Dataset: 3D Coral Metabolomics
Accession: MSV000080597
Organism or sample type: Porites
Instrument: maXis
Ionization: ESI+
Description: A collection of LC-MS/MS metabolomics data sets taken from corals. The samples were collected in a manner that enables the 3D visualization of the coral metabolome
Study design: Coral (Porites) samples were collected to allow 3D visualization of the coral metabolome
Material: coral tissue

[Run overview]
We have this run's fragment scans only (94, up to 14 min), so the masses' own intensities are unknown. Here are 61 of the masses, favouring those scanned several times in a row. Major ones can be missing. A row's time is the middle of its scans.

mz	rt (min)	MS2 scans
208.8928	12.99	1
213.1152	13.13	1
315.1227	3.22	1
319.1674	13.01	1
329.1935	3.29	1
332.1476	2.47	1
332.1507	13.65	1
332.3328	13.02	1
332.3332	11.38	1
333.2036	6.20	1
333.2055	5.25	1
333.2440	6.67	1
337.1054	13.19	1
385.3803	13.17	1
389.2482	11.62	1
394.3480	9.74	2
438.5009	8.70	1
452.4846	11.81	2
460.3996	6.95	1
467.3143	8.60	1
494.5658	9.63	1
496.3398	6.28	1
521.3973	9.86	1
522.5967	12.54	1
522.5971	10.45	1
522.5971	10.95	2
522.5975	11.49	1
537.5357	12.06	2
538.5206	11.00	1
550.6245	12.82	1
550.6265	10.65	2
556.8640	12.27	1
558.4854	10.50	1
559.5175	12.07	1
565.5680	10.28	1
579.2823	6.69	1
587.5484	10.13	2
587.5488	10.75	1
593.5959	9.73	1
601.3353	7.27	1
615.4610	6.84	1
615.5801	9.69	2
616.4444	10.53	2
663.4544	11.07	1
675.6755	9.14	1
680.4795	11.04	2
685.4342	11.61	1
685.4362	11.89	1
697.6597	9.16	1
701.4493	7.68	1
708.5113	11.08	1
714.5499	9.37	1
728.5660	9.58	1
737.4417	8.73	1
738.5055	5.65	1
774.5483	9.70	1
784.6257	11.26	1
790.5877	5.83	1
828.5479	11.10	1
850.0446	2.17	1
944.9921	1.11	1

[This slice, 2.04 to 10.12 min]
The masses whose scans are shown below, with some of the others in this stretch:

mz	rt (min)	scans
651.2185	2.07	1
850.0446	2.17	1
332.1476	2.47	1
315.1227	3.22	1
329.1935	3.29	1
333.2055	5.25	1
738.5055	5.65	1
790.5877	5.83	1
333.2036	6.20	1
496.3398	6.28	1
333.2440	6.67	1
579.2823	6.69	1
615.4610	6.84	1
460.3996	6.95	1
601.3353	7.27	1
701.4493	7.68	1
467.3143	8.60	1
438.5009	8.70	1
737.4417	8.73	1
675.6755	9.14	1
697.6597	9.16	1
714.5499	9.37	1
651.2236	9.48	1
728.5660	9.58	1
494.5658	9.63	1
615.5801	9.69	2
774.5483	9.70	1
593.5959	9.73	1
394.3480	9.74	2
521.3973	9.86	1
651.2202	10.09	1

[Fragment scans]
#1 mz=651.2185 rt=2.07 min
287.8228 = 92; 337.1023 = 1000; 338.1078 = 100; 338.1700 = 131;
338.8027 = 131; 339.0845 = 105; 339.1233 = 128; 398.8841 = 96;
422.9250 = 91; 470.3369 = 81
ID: [2M+Na]+ of C18H18O5, probably Diethylene glycol dibenzoate, O=C(OCCOCCOC(=O)c1ccccc1)c1ccccc1. This ion alone may not settle the call. Estimated probability 0.77.

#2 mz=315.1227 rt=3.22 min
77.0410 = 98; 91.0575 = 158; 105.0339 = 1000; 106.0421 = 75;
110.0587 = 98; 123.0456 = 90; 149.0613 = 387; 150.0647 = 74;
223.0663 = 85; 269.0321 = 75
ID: Tentatively Diethylene glycol dibenzoate, O=C(OCCOCCOC(=O)c1ccccc1)c1ccccc1 or a related isomer (C18H18O5, [M+H]+). Estimated probability 0.58.
Ranked candidates for C18H18O5 [M+H]+:
43% Diethylene glycol dibenzoate, O=C(OCCOCCOC(=O)c1ccccc1)c1ccccc1
3% 2-[2-(2-benzoyloxyethoxy)ethyl]benzoic acid, O=C(OCCOCCc1ccccc1C(=O)O)c1ccccc1
54% other
Peak formulas, by exact mass:
105.0339: C7H5O+

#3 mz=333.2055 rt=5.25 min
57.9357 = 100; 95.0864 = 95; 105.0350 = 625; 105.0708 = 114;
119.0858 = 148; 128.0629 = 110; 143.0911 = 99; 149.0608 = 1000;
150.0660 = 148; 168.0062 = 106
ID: C20H29O4+; most likely C20H28O4 as [M+H]+. No structure assigned. Estimated probability 0.79.
Peak formulas, by exact mass:
95.0864: C7H11+
105.0708: C8H9+
119.0858: C9H11+
149.0608: C9H9O2+ loss of C11H20O2

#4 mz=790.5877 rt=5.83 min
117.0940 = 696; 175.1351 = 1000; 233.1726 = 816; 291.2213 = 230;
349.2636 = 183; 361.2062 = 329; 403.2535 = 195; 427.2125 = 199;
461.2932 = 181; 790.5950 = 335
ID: Ion formula probably C39H84NO14+. The call may need more than this one scan.

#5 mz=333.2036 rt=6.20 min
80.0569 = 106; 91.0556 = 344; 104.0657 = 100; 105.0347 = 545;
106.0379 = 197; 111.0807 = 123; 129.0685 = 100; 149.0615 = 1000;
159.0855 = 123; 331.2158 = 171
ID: Small ions: 91.0556 C7H7+. Possible markers: 91.0556 (benzyl or tropylium). No confident formula. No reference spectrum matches.

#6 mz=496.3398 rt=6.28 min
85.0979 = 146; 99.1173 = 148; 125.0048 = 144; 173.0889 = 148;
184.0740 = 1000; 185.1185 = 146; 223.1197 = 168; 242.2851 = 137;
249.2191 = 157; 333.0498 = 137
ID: Ion formula probably C24H51NO7P+.

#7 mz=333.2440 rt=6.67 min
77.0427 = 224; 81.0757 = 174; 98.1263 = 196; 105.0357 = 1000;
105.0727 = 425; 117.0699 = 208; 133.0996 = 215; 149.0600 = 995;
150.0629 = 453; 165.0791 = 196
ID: Small ions: 117.0699 C9H9+. No confident formula. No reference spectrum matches.

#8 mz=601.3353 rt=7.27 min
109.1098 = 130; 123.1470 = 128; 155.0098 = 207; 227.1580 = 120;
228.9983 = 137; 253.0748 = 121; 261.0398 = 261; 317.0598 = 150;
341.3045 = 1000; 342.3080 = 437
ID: A weak lead: LPI 18:0, C27H53O12P, [M+H]+. Estimated probability 0.58.
Peak formulas, by exact mass:
155.0098: C3H8O5P+
228.9983: C8H5O8+
261.0398: C13H9O6+
341.3045: C21H41O3+

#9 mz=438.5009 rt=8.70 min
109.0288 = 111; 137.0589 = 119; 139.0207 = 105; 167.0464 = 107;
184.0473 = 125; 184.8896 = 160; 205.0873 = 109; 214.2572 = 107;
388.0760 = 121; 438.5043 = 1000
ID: Ion formula probably C30H64N+. A better scan would help confirm this. Some main peaks are unassigned, so the spectrum may be mixed.

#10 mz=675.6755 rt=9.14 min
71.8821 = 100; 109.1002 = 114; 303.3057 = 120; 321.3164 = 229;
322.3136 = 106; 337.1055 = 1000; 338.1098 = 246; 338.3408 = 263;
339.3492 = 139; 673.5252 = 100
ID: No confident formula. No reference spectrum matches.

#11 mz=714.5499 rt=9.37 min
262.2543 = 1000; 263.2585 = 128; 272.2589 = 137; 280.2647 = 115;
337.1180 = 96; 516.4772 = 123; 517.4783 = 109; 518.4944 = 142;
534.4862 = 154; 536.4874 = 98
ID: Likely the lipid HexCer 34:2;O3 (C40H75NO9, [M+H]+). Estimated probability 0.79.
Peak formulas, by exact mass:
262.2543: C18H32N+
272.2589: C16H34NO2+
280.2647: C18H34NO+
516.4772: C34H62NO2+ loss of C6H14O7
517.4783: C38H61+
518.4944: C34H64NO2+ loss of C6H12O7
534.4862: C34H64NO3+ loss of C6H12O6

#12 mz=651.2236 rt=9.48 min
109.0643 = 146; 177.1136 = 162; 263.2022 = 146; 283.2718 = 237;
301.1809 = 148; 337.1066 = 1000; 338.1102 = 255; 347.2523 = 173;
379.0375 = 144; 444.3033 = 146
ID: No confident formula. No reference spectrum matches.

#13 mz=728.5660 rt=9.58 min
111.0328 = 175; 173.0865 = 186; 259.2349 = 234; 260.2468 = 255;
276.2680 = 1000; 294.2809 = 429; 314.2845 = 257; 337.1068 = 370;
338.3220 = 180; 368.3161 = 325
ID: Ion formula probably C41H78NO9+.

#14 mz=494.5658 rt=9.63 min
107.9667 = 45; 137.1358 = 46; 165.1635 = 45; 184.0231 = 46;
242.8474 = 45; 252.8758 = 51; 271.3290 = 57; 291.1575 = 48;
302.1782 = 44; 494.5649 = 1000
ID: Ion formula probably C34H72N+. A better scan would help confirm this.

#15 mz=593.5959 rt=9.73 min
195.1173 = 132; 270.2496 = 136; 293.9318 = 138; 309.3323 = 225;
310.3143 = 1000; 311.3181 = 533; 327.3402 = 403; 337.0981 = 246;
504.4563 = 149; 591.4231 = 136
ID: C38H77N2O2+; most likely C38H76N2O2 as [M+H]+. No structure assigned. Some main peaks are unassigned, so the spectrum may be mixed.

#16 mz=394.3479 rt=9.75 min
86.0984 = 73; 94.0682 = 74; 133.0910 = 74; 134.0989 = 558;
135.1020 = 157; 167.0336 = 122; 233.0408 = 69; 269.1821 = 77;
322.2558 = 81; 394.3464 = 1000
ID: Ion formula probably C28H44N+. A better scan would help confirm this.

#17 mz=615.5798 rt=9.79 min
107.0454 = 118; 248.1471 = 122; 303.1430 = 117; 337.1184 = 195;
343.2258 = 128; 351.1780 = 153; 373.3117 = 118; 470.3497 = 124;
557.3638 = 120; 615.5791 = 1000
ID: Comes out with scan 15, and together they fit one molecule, C38H76N2O2, as [M+H]+ there and [M+Na]+ here. That would make the ion C38H76N2NaO2+.

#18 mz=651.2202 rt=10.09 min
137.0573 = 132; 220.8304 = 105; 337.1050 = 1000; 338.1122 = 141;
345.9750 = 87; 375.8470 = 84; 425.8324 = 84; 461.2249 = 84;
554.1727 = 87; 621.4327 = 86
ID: Ion formula probably C36H36NaO10+. Estimated probability 0.60.
Peak formulas, by exact mass:
137.0573: C6H10NaO2+

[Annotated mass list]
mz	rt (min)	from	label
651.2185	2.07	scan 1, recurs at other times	likely Diethylene glycol dibenzoate, C18H18O5 [2M+Na]+, usually a lab contaminant (perhaps background, or a peak's tail)
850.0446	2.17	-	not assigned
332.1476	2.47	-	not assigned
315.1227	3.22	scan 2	tentatively Diethylene glycol dibenzoate or an isomer, C18H18O5 [M+H]+, usually a lab contaminant
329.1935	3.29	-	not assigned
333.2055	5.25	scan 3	probably C20H28O4 [M+H]+
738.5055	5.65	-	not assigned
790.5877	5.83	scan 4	tentatively C39H84NO14+
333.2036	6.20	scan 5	not assigned
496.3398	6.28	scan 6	tentatively C24H51NO7P+
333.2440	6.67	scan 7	not assigned
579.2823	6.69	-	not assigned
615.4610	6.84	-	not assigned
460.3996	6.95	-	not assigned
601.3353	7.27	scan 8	tentatively LPI 18:0, C27H53O12P [M+H]+
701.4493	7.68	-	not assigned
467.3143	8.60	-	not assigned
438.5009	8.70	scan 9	tentatively C30H64N+ (the spectrum may be mixed)
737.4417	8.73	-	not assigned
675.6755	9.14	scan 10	not assigned
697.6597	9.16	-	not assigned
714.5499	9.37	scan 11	likely HexCer 34:2;O3, C40H75NO9 [M+H]+
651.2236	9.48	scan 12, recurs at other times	not assigned (perhaps background, or a peak's tail)
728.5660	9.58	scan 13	tentatively C41H78NO9+
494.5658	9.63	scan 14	tentatively C34H72N+
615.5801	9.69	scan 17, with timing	probably [M+Na]+ of the molecule that gives 593.5959 (C38H76N2O2)
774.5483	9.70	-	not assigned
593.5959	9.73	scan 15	probably C38H76N2O2 [M+H]+ (the spectrum may be mixed)
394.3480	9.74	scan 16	tentatively C28H44N+
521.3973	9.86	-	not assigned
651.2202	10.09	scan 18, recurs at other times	tentatively C36H36NaO10+ (perhaps background, or a peak's tail)

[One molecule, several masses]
- At 9.73 min, 2 masses probably come from one molecule, C38H76N2O2: 593.5959 [M+H]+ and 615.5801 [M+Na]+.